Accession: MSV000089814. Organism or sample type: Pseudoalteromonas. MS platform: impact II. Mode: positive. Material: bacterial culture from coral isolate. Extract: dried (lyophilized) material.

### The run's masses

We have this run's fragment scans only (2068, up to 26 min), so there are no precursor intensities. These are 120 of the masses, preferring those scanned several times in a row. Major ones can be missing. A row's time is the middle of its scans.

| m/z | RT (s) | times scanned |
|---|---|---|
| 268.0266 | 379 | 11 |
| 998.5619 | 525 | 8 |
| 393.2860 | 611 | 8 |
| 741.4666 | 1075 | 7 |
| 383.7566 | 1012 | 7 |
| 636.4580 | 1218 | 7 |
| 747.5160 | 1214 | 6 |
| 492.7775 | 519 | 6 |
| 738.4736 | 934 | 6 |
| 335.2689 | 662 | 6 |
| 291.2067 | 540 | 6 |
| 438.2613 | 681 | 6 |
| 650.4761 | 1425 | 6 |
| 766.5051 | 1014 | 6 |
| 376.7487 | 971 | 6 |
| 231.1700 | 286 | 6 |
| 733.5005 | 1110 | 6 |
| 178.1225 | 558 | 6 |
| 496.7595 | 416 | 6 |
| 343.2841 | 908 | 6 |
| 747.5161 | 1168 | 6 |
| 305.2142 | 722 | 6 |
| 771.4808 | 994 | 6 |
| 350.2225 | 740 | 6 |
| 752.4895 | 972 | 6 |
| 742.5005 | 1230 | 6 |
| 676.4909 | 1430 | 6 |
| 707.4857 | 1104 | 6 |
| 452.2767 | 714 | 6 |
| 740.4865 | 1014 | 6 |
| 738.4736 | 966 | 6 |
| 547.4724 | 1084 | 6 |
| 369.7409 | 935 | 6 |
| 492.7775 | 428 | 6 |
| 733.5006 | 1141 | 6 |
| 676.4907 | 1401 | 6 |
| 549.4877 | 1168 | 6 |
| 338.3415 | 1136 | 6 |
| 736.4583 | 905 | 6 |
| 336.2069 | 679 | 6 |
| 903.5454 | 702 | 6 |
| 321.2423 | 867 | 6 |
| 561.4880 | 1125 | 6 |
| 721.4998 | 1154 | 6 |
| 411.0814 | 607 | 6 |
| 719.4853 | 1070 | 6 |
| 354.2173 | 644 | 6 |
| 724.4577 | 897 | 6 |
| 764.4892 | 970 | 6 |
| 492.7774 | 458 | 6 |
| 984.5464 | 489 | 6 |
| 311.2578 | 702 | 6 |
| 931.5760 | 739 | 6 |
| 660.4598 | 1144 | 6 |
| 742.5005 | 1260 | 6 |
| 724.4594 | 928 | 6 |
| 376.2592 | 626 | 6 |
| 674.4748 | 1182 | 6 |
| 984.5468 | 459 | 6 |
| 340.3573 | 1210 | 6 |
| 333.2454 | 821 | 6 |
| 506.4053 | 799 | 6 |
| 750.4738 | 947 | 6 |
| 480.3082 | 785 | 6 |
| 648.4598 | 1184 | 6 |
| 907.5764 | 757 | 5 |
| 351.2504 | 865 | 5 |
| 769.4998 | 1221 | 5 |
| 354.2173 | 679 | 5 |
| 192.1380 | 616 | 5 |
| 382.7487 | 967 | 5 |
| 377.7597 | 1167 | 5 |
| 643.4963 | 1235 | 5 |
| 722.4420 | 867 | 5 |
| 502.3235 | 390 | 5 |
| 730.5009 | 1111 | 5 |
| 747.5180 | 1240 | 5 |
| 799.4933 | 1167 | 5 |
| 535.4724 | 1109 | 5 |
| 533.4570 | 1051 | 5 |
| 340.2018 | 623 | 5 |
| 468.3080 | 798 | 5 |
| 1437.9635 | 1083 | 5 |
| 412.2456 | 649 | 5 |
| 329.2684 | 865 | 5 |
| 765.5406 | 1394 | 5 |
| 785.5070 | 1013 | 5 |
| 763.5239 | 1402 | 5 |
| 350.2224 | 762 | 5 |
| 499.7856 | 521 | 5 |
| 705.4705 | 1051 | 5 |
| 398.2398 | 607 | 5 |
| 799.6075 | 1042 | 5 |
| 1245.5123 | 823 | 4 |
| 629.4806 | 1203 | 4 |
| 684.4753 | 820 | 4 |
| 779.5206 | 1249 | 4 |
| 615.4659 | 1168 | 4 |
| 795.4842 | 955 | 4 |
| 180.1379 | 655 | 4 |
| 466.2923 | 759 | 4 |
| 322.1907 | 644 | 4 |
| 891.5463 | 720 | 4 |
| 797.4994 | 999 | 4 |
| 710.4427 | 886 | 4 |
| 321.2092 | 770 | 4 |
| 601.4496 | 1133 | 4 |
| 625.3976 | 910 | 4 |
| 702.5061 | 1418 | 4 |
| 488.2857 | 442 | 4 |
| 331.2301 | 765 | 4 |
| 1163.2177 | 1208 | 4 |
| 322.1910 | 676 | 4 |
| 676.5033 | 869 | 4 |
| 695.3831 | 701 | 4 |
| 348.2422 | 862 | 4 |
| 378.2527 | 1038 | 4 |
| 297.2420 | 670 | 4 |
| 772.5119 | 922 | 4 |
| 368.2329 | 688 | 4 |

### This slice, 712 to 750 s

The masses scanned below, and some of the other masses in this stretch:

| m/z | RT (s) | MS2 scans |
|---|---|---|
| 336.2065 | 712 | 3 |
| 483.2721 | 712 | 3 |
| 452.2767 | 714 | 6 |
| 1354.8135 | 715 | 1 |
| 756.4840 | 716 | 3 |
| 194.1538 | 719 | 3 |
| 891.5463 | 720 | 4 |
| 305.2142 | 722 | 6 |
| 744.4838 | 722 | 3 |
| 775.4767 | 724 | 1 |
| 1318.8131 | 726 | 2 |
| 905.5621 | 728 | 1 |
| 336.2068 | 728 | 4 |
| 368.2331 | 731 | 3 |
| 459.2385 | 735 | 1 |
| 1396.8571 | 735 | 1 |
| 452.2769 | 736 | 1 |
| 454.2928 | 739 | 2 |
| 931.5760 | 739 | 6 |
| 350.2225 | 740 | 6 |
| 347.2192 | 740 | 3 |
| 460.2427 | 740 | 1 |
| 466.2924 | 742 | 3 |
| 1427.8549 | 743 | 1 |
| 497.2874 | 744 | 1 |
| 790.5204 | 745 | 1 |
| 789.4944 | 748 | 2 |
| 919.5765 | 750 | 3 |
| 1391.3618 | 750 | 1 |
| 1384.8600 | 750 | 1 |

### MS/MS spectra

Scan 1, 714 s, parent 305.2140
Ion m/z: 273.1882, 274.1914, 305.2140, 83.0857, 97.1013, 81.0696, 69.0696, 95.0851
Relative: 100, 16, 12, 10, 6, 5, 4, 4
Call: Losses from the precursor: CH4O to 273.1882. Candidate ion formulas, none certain: C16H33O3S+ 0.89. If right, neutral C16H32O3S, [M+H]+. Under C16H33O3S+: assigned product ions: 273.1882 C15H29O2S+, 97.1013 C7H13+, 83.0857 C6H11+, 81.0696 C6H9+, 69.0696 C5H9+. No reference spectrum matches.

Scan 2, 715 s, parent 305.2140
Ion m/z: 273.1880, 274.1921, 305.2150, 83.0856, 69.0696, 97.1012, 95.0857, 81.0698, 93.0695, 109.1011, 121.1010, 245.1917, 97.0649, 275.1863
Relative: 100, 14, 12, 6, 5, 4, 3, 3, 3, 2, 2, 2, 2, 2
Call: Losses from the precursor: CH4O to 273.1880. Candidate ion formulas, none certain: C16H33O3S+ 0.83. If right, neutral C16H32O3S, [M+H]+. Under C16H33O3S+: fragments: 273.1880 C15H29O2S+, 97.1012 C7H13+, 83.0856 C6H11+, 69.0696 C5H9+. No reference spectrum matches.

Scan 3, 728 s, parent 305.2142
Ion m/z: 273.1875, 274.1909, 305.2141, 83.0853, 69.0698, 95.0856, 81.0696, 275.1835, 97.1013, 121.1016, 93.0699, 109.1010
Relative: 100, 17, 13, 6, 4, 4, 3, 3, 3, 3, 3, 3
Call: Losses from the precursor: CH4O to 273.1875. Candidate ion formulas, none certain: C16H33O3S+ 0.87. If right, neutral C16H32O3S, [M+H]+. Under C16H33O3S+: fragment formulas: 273.1875 C15H29O2S+, 83.0853 C6H11+. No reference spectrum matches.

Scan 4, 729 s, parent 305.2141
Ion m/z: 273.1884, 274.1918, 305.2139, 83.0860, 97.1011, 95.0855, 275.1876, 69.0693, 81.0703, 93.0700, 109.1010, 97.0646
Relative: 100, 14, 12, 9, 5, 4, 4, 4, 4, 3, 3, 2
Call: Losses from the precursor: CH4O to 273.1884. Candidate ion formulas, none certain: C16H33O3S+ 0.87. If right, neutral C16H32O3S, [M+H]+. Under C16H33O3S+: peaks explained: 273.1884 C15H29O2S+, 97.1011 C7H13+, 95.0855 C7H11+, 83.0860 C6H11+. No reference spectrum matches.

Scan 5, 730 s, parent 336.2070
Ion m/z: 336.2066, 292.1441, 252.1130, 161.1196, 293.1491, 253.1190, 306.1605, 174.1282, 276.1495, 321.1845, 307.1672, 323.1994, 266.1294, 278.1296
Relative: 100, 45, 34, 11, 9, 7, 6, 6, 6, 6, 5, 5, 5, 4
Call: Ion formula C21H26N3O+; adduct and structure open.
Peaks: m/z 336.2066 C21H26N3O+ precursor; m/z 323.1994 C20H25N3O+•; m/z 321.1845 C20H23N3O+•; m/z 307.1672 C19H21N3O+•; m/z 306.1605 C19H20N3O+; m/z 292.1441 C18H18N3O+; m/z 278.1296 C17H16N3O+; m/z 276.1495 C18H18N3+; m/z 266.1294 C16H16N3O+; m/z 252.1130 C15H14N3O+; m/z 174.1282 C12H16N+; m/z 161.1196 C11H15N+•

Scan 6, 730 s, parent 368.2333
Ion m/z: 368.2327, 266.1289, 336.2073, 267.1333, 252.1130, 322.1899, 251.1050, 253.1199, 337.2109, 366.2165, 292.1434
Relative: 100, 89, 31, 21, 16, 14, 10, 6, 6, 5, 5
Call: Likely formula C22H29N3O2 ([M+H]+, ion C22H30N3O2+).
Structure candidates for C22H29N3O2 [M+H]+, most likely first: COC1=CC(c2ccc[nH]2)=NC1=Cc1[nH]c(C)c(CCCCCCO)c1C 9%; CCCCCCc1c(C)[nH]c(C=C2N=C(c3ccc[nH]3)C=C2OC)c1OC (in silico) 7%; something else 84%
Peaks: m/z 368.2327 C22H30N3O2+ precursor; m/z 336.2073 C21H26N3O+; m/z 266.1289 C16H16N3O+; m/z 252.1130 C15H14N3O+; m/z 251.1050 C15H13N3O+•

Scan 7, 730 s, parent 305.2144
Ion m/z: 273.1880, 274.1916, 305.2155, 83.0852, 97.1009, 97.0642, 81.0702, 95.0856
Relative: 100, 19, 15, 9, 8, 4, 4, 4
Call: Losses from the precursor: CH4O to 273.1880. Candidate ion formulas, none certain: C16H33O3S+ 0.81. If right, neutral C16H32O3S, [M+H]+. Under C16H33O3S+: peaks explained: 273.1880 C15H29O2S+, 97.1009 C7H13+, 97.0642 C6H9O+, 95.0856 C7H11+, 83.0852 C6H11+, 81.0702 C6H9+. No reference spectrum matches.

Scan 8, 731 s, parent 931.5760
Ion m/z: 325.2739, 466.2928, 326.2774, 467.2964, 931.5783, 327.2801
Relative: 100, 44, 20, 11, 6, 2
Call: Tentative composition C44H89N2O14P2+. Likely class: Glycerophospholipids.
Peaks: m/z 931.5783 C44H89N2O14P2+ precursor; m/z 466.2928 C22H45NO7P+; m/z 325.2739 C20H37O3+

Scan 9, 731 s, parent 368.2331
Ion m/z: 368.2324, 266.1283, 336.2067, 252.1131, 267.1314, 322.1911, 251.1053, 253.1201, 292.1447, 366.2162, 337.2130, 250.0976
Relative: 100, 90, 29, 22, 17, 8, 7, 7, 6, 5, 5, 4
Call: Likely formula C22H29N3O2 ([M+H]+, ion C22H30N3O2+).
Structure candidates for C22H29N3O2 [M+H]+, most likely first: COC1=CC(c2ccc[nH]2)=NC1=Cc1[nH]c(C)c(CCCCCCO)c1C 9%; CCCCCCc1c(C)[nH]c(C=C2N=C(c3ccc[nH]3)C=C2OC)c1OC (in silico) 7%; something else 84%
Peaks: m/z 368.2324 C22H30N3O2+ precursor; m/z 336.2067 C21H26N3O+; m/z 322.1911 C20H24N3O+; m/z 266.1283 C16H16N3O+; m/z 252.1131 C15H14N3O+

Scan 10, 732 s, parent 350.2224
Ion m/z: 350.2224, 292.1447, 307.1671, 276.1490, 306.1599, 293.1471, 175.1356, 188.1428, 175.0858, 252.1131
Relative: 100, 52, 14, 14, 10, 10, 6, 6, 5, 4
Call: [M+H]+ of C22H27N3O; a weak lead is CCc1[nH]c(C=C2N=C(c3ccc[nH]3)C=C2OC)c2c1CCCC2CC or something close to it.
Structure candidates for C22H27N3O [M+H]+, most likely first: CCc1[nH]c(C=C2N=C(c3ccc[nH]3)C=C2OC)c2c1CCCC2CC 12%; COC1=CC(c2ccc[nH]2)=NC1=Cc1[nH]c(C)c2c1C(C(C)C)CCC2 (in silico) 7%; something else 81%
Peaks: m/z 350.2224 C22H28N3O+ precursor; m/z 307.1671 C19H21N3O+•; m/z 306.1599 C19H20N3O+; m/z 292.1447 C18H18N3O+; m/z 276.1490 C18H18N3+; m/z 252.1131 C15H14N3O+; m/z 188.1428 C13H18N+; m/z 175.1356 C12H17N+•; m/z 175.0858 C10H11N2O+

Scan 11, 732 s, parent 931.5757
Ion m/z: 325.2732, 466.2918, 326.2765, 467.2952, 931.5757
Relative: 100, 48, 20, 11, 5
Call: Tentative composition C44H89N2O14P2+. Likely class: Glycerophospholipids.
Peaks: m/z 931.5757 C44H89N2O14P2+ precursor; m/z 466.2918 C22H45NO7P+; m/z 325.2732 C20H37O3+

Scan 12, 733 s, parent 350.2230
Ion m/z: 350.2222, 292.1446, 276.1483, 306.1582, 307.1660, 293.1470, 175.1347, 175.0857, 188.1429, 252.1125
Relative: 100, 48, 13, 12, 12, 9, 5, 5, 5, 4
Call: [M+H]+ of C22H27N3O; a weak lead is CCc1[nH]c(C=C2N=C(c3ccc[nH]3)C=C2OC)c2c1CCCC2CC or something close to it.
Structure candidates for C22H27N3O [M+H]+, most likely first: CCc1[nH]c(C=C2N=C(c3ccc[nH]3)C=C2OC)c2c1CCCC2CC 12%; COC1=CC(c2ccc[nH]2)=NC1=Cc1[nH]c(C)c2c1C(C(C)C)CCC2 (in silico) 7%; something else 81%
Peaks: m/z 350.2222 C22H28N3O+ precursor; m/z 292.1446 C18H18N3O+; m/z 252.1125 C15H14N3O+; m/z 188.1429 C13H18N+; m/z 175.1347 C12H17N+•; m/z 175.0857 C10H11N2O+

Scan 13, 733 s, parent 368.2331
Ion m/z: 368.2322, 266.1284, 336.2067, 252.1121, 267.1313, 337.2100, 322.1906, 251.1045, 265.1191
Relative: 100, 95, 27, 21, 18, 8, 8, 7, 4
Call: Likely formula C22H29N3O2 ([M+H]+, ion C22H30N3O2+).
Structure candidates for C22H29N3O2 [M+H]+, most likely first: COC1=CC(c2ccc[nH]2)=NC1=Cc1[nH]c(C)c(CCCCCCO)c1C 9%; CCCCCCc1c(C)[nH]c(C=C2N=C(c3ccc[nH]3)C=C2OC)c1OC (in silico) 7%; something else 84%
Peaks: m/z 368.2322 C22H30N3O2+ precursor; m/z 336.2067 C21H26N3O+; m/z 322.1906 C20H24N3O+; m/z 266.1284 C16H16N3O+; m/z 252.1121 C15H14N3O+

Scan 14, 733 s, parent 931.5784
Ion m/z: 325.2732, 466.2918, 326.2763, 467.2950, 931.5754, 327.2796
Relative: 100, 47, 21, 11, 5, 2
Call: Tentative composition C44H89N2O14P2+.
Peaks: m/z 931.5754 C44H89N2O14P2+ precursor; m/z 466.2918 C22H45NO7P+; m/z 325.2732 C20H37O3+

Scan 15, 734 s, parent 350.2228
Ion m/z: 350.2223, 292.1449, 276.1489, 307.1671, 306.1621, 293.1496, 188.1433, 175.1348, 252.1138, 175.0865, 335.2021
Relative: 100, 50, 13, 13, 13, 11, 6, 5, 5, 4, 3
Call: [M+H]+ of C22H27N3O; a weak lead is CCc1[nH]c(C=C2N=C(c3ccc[nH]3)C=C2OC)c2c1CCCC2CC or something close to it. Likely class: Pyrroles.
Structure candidates for C22H27N3O [M+H]+, most likely first: CCc1[nH]c(C=C2N=C(c3ccc[nH]3)C=C2OC)c2c1CCCC2CC 12%; COC1=CC(c2ccc[nH]2)=NC1=Cc1[nH]c(C)c2c1C(C(C)C)CCC2 (in silico) 7%; something else 81%
Peaks: m/z 350.2223 C22H28N3O+ precursor; m/z 307.1671 C19H21N3O+•; m/z 292.1449 C18H18N3O+; m/z 276.1489 C18H18N3+; m/z 252.1138 C15H14N3O+; m/z 188.1433 C13H18N+; m/z 175.1348 C12H17N+•; m/z 175.0865 C10H11N2O+

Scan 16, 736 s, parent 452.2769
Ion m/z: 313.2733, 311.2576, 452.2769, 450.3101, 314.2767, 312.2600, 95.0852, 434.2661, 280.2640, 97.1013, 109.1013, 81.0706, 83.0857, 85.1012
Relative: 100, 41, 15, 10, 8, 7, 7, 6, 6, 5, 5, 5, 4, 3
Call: LPE 16:1, C21H42NO7P, [M+H]+; lysophosphatidylethanolamine by its class-specific fragments.
Peaks: m/z 452.2769 C21H43NO7P+ precursor; m/z 434.2661 C21H41NO6P+; m/z 313.2733 C19H37O3+; m/z 311.2576 C19H35O3+; m/z 280.2640 C18H34NO+; m/z 109.1013 C8H13+; m/z 97.1013 C7H13+; m/z 95.0852 C7H11+; m/z 81.0706 C6H9+

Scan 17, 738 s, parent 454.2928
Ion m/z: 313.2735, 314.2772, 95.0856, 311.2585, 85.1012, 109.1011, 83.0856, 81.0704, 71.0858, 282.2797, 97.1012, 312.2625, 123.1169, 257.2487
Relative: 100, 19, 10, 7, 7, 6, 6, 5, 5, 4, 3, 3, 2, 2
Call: Fragments are those of a lysophosphatidylethanolamine. Mass fits LPE 16:0, C21H44NO7P, as [M+H]+.
Peaks: m/z 313.2735 C19H37O3+; m/z 311.2585 C19H35O3+; m/z 282.2797 C18H36NO+; m/z 109.1011 C8H13+; m/z 95.0856 C7H11+; m/z 85.1012 C6H13+; m/z 83.0856 C6H11+; m/z 81.0704 C6H9+; m/z 71.0858 C5H11+

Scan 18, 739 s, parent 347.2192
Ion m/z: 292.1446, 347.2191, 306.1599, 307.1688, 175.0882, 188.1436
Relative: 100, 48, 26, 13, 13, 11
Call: Ion formula C19H32NaO4+; adduct and structure open. Another ion of the same compound would help confirm this. Some main peaks are unassigned, so the spectrum may be mixed.

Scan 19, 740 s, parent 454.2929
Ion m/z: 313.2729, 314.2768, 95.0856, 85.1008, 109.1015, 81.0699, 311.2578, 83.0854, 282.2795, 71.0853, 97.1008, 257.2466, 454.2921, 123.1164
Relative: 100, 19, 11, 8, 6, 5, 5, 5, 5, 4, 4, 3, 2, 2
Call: [M+H]+ of LPE 16:0, C21H44NO7P (rule-based lipid annotation). The spectrum gives chain length, not branching or attachment site.
Peaks: m/z 454.2921 C21H45NO7P+ precursor; m/z 313.2729 C19H37O3+; m/z 311.2578 C19H35O3+; m/z 282.2795 C18H36NO+; m/z 109.1015 C8H13+; m/z 95.0856 C7H11+; m/z 85.1008 C6H13+; m/z 83.0854 C6H11+; m/z 81.0699 C6H9+

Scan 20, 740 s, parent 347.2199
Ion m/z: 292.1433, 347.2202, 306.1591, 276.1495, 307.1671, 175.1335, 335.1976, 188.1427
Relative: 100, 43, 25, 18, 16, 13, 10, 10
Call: Tentative composition C19H32NaO4+. Another ion of the same compound would help confirm this. Some main peaks are unassigned, so the spectrum may be mixed.

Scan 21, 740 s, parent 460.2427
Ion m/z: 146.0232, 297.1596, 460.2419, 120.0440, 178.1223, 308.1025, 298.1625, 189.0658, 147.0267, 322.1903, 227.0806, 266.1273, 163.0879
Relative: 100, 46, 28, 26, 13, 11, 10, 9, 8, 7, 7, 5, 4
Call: Candidate ion formulas, none certain: C20H40NNaO7P+ 0.79. If right, neutral C20H40NO7P, [M+Na]+. Under C20H40NNaO7P+: peaks explained: 297.1596 C14H27NaO3P+, 227.0806 C9H17NaO3P+, 189.0658 C6H15NaO3P+, 178.1223 C11H16NO+, 120.0440 C7H6NO+. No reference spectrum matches.

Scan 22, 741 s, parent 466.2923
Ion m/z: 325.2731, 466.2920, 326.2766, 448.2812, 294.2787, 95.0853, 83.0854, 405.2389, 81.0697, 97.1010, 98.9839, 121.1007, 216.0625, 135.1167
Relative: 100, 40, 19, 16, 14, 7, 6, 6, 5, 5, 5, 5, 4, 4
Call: LPE 17:1, C22H44NO7P, [M+H]+; lysophosphatidylethanolamine by its class-specific fragments.
Peaks: m/z 466.2920 C22H45NO7P+ precursor; m/z 448.2812 C22H43NO6P+; m/z 405.2389 C20H38O6P+; m/z 325.2731 C20H37O3+; m/z 294.2787 C19H36NO+; m/z 216.0625 C5H15NO6P+; m/z 121.1007 C9H13+; m/z 98.9839 H4O4P+; m/z 97.1010 C7H13+; m/z 95.0853 C7H11+; m/z 83.0854 C6H11+; m/z 81.0697 C6H9+

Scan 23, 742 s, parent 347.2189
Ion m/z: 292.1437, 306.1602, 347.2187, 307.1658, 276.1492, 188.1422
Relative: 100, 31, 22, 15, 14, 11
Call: Ion formula C19H32NaO4+; adduct and structure open. Another ion of the same compound would help confirm this. Some main peaks are unassigned, so the spectrum may be mixed.

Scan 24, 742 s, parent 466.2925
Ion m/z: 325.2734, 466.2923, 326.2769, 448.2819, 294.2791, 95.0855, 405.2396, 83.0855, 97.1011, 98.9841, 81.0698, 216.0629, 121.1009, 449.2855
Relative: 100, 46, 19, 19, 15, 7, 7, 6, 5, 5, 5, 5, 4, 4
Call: lysophosphatidylethanolamine; LPE 17:1; C22H44NO7P; [M+H]+.
Peaks: m/z 466.2923 C22H45NO7P+ precursor; m/z 448.2819 C22H43NO6P+; m/z 405.2396 C20H38O6P+; m/z 325.2734 C20H37O3+; m/z 294.2791 C19H36NO+; m/z 216.0629 C5H15NO6P+; m/z 121.1009 C9H13+; m/z 98.9841 H4O4P+; m/z 97.1011 C7H13+; m/z 95.0855 C7H11+; m/z 83.0855 C6H11+; m/z 81.0698 C6H9+

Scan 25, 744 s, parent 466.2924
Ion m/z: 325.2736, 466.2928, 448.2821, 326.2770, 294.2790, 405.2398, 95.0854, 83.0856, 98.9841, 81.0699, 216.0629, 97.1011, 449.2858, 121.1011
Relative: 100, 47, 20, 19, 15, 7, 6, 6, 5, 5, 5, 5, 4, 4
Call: Lipid: LPE 17:1 (C22H44NO7P, [M+H]+). Double-bond position and branching are not determined.
Peaks: m/z 466.2928 C22H45NO7P+ precursor; m/z 448.2821 C22H43NO6P+; m/z 405.2398 C20H38O6P+; m/z 325.2736 C20H37O3+; m/z 294.2790 C19H36NO+; m/z 216.0629 C5H15NO6P+; m/z 121.1011 C9H13+; m/z 98.9841 H4O4P+; m/z 97.1011 C7H13+; m/z 95.0854 C7H11+; m/z 83.0856 C6H11+; m/z 81.0699 C6H9+

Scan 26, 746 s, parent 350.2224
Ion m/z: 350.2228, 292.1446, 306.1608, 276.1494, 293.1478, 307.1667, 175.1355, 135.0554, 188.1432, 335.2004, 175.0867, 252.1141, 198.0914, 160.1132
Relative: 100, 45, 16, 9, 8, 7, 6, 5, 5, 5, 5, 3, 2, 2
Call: [M+H]+ of C22H27N3O; a weak lead is CCc1[nH]c(C=C2N=C(c3ccc[nH]3)C=C2OC)c2c1CCCC2CC or something close to it. Likely class: Pyrroles.
Structure candidates for C22H27N3O [M+H]+, most likely first: CCc1[nH]c(C=C2N=C(c3ccc[nH]3)C=C2OC)c2c1CCCC2CC 12%; COC1=CC(c2ccc[nH]2)=NC1=Cc1[nH]c(C)c2c1C(C(C)C)CCC2 (in silico) 7%; something else 81%
Peaks: m/z 350.2228 C22H28N3O+ precursor; m/z 306.1608 C19H20N3O+; m/z 292.1446 C18H18N3O+; m/z 276.1494 C18H18N3+; m/z 198.0914 C13H12NO+; m/z 188.1432 C13H18N+; m/z 175.1355 C12H17N+•; m/z 175.0867 C10H11N2O+; m/z 135.0554 C7H7N2O+

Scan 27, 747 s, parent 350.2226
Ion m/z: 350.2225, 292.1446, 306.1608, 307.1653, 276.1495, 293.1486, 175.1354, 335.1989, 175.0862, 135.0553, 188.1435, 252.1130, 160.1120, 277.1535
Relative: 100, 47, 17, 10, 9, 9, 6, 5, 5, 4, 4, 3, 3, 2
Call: [M+H]+ of C22H27N3O; a weak lead is CCc1[nH]c(C=C2N=C(c3ccc[nH]3)C=C2OC)c2c1CCCC2CC or something close to it. Likely class: Pyrroles.
Structure candidates for C22H27N3O [M+H]+, most likely first: CCc1[nH]c(C=C2N=C(c3ccc[nH]3)C=C2OC)c2c1CCCC2CC 12%; COC1=CC(c2ccc[nH]2)=NC1=Cc1[nH]c(C)c2c1C(C(C)C)CCC2 (in silico) 7%; something else 81%
Peaks: m/z 350.2225 C22H28N3O+ precursor; m/z 335.1989 C21H25N3O+•; m/z 306.1608 C19H20N3O+; m/z 292.1446 C18H18N3O+; m/z 276.1495 C18H18N3+; m/z 252.1130 C15H14N3O+; m/z 188.1435 C13H18N+; m/z 175.1354 C12H17N+•; m/z 175.0862 C10H11N2O+; m/z 160.1120 C11H14N+; m/z 135.0553 C7H7N2O+

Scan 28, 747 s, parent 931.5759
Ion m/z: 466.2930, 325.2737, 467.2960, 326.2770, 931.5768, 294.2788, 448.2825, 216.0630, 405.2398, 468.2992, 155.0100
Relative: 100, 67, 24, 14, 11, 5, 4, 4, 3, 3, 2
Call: Elutes with scan 22, and together they fit one molecule, C22H44NO7P, as [M+H]+ there and [2M+H]+ here. That would make the ion C44H89N2O14P2+.
Peaks: m/z 931.5768 C44H89N2O14P2+ precursor; m/z 466.2930 C22H45NO7P+; m/z 448.2825 C22H43NO6P+; m/z 325.2737 C20H37O3+; m/z 294.2788 C19H36NO+

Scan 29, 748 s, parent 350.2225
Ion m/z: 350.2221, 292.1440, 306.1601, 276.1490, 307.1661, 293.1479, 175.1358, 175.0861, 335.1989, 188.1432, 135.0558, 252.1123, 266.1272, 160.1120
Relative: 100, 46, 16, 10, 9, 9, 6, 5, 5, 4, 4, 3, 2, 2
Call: [M+H]+ of C22H27N3O; a weak lead is CCc1[nH]c(C=C2N=C(c3ccc[nH]3)C=C2OC)c2c1CCCC2CC or something close to it.
Structure candidates for C22H27N3O [M+H]+, most likely first: CCc1[nH]c(C=C2N=C(c3ccc[nH]3)C=C2OC)c2c1CCCC2CC 12%; COC1=CC(c2ccc[nH]2)=NC1=Cc1[nH]c(C)c2c1C(C(C)C)CCC2 (in silico) 7%; something else 81%
Peaks: m/z 350.2221 C22H28N3O+ precursor; m/z 335.1989 C21H25N3O+•; m/z 306.1601 C19H20N3O+; m/z 292.1440 C18H18N3O+; m/z 276.1490 C18H18N3+; m/z 252.1123 C15H14N3O+; m/z 188.1432 C13H18N+; m/z 175.1358 C12H17N+•; m/z 175.0861 C10H11N2O+; m/z 160.1120 C11H14N+; m/z 135.0558 C7H7N2O+

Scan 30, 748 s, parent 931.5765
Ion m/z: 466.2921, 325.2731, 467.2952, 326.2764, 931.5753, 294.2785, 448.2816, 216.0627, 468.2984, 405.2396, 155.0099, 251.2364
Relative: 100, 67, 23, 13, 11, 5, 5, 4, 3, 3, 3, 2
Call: Appears at about the same time as scan 22, and the two masses fit one molecule, C22H44NO7P, as [M+H]+ there and [2M+H]+ here. That would make the ion C44H89N2O14P2+.
Peaks: m/z 931.5753 C44H89N2O14P2+ precursor; m/z 466.2921 C22H45NO7P+; m/z 448.2816 C22H43NO6P+; m/z 325.2731 C20H37O3+; m/z 294.2785 C19H36NO+

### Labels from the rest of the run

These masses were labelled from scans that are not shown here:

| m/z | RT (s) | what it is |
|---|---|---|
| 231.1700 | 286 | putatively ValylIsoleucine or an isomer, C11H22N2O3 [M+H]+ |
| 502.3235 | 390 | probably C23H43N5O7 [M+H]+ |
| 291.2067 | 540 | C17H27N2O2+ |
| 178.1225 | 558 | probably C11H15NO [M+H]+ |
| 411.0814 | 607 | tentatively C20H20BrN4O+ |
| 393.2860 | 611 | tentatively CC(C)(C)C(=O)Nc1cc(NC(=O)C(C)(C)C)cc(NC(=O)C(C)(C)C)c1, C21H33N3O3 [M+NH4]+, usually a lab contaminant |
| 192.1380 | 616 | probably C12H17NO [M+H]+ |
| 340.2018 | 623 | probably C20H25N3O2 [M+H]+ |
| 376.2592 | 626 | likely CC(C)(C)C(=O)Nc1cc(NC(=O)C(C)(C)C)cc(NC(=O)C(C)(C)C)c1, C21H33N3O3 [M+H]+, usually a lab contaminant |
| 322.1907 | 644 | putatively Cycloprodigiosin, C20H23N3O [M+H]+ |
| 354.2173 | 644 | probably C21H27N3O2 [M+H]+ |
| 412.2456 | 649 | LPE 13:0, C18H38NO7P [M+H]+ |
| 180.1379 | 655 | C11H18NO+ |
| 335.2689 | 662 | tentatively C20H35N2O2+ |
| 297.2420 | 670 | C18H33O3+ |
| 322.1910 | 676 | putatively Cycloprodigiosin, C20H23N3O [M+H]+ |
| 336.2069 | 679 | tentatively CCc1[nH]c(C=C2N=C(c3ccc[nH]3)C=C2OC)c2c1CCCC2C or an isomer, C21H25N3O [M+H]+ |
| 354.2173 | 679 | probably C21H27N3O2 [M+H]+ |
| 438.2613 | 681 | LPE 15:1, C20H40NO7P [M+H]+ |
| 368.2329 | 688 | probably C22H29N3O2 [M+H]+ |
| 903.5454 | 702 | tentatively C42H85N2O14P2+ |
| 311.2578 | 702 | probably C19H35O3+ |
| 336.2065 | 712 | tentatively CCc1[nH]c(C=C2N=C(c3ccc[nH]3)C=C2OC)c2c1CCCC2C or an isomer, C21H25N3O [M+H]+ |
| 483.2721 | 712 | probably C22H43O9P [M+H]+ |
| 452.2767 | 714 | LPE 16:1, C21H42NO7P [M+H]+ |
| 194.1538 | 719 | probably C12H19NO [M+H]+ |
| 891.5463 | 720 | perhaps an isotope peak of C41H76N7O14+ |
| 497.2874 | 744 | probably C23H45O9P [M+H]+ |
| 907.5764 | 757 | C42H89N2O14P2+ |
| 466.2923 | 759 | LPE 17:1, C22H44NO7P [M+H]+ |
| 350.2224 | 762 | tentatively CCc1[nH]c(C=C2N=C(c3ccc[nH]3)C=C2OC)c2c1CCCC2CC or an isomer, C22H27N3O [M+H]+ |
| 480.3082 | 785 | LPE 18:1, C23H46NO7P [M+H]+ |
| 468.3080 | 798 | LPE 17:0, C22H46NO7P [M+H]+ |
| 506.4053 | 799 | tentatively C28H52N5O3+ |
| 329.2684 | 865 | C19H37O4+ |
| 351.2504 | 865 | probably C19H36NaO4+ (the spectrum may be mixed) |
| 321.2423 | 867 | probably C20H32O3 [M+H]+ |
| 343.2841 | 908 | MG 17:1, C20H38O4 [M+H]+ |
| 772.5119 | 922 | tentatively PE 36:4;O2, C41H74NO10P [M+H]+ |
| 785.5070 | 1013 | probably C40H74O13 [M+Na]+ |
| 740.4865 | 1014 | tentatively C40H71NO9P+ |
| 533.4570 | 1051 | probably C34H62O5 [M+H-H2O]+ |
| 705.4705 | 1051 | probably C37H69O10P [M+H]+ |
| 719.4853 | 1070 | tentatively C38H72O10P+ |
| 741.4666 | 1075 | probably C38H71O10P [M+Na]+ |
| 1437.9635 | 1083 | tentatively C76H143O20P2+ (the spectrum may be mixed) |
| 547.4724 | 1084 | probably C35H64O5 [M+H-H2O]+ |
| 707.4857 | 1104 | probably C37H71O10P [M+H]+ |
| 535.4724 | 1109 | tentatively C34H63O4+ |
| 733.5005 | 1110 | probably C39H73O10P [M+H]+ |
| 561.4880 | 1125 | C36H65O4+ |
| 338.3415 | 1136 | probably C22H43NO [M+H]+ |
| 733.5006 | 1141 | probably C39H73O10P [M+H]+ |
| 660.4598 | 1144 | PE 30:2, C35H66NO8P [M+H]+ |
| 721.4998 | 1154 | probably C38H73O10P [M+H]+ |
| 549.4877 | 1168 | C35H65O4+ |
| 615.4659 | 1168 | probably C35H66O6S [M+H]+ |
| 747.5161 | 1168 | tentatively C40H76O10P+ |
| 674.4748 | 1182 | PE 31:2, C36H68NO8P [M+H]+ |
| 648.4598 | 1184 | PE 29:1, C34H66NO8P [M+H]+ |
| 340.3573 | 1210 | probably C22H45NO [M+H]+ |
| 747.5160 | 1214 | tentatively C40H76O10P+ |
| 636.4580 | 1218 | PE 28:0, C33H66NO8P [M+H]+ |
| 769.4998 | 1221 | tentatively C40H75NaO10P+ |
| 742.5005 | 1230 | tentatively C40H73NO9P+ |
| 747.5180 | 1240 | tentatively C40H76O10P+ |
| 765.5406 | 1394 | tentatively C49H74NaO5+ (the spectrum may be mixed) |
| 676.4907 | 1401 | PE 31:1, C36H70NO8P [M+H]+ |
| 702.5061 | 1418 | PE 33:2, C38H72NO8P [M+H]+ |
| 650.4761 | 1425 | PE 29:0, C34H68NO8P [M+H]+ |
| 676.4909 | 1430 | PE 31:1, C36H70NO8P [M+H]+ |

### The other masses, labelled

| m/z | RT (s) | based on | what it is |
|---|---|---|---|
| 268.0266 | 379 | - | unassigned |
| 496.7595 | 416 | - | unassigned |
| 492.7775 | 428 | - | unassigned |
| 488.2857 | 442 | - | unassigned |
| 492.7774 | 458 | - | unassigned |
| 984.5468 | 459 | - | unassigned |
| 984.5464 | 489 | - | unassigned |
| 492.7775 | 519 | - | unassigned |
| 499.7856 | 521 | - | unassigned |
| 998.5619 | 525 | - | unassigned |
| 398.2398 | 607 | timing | probably [M+Na]+ of the molecule that gives 393.2860 (C21H33N3O3), usually a lab contaminant |
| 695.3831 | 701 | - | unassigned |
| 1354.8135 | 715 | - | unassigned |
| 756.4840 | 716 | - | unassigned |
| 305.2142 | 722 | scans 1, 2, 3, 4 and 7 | unassigned |
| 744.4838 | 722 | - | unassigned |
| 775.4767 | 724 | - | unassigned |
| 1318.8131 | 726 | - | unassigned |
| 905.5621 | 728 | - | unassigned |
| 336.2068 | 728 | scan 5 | C21H26N3O+ |
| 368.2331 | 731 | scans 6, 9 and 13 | probably C22H29N3O2 [M+H]+ |
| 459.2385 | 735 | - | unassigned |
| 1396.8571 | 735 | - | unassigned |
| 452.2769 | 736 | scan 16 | LPE 16:1, C21H42NO7P [M+H]+ |
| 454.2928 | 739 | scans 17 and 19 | LPE 16:0, C21H44NO7P [M+H]+ |
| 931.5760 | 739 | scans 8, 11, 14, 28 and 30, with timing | probably [2M+H]+ of the molecule that gives 466.2924 (LPE 17:1) |
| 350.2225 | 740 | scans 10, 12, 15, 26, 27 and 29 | tentatively CCc1[nH]c(C=C2N=C(c3ccc[nH]3)C=C2OC)c2c1CCCC2CC or an isomer, C22H27N3O [M+H]+ |
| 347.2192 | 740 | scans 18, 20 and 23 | probably C19H32NaO4+ (the spectrum may be mixed) |
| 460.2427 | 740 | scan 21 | unassigned |
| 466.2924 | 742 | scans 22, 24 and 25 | LPE 17:1, C22H44NO7P [M+H]+ |
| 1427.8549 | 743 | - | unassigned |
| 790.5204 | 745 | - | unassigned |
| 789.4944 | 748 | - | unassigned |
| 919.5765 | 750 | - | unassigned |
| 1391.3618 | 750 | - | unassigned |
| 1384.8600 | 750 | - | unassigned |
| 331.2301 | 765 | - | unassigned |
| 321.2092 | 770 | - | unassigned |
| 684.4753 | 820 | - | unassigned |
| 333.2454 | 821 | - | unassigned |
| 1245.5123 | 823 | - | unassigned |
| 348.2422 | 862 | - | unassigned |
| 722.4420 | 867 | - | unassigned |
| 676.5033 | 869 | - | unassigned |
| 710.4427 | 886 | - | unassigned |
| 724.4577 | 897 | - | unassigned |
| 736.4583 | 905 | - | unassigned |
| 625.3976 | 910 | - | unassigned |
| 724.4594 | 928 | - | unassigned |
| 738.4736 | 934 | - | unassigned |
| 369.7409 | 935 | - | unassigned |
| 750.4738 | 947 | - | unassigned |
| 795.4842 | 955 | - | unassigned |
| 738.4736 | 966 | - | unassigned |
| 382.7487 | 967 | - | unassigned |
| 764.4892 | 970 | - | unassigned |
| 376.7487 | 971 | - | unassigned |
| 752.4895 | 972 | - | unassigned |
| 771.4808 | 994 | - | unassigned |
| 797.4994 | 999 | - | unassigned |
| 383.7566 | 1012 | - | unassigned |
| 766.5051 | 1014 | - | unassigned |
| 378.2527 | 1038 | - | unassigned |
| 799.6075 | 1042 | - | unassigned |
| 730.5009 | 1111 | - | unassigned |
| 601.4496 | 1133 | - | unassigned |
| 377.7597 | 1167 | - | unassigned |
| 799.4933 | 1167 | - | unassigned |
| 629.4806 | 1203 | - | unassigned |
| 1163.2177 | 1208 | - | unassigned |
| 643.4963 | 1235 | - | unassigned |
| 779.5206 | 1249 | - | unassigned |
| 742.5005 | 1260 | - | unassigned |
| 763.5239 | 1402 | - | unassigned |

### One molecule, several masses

- At 611 s, 2 masses probably come from one molecule, tentatively CC(C)(C)C(=O)Nc1cc(NC(=O)C(C)(C)C)cc(NC(=O)C(C)(C)C)c1 (C21H33N3O3), usually a lab contaminant: 393.2860 [M+NH4]+ and 398.2398 [M+Na]+.
- At 742 s, 2 masses probably come from one molecule, LPE 17:1 (C22H44NO7P): 466.2924 [M+H]+ and 931.5760 [2M+H]+.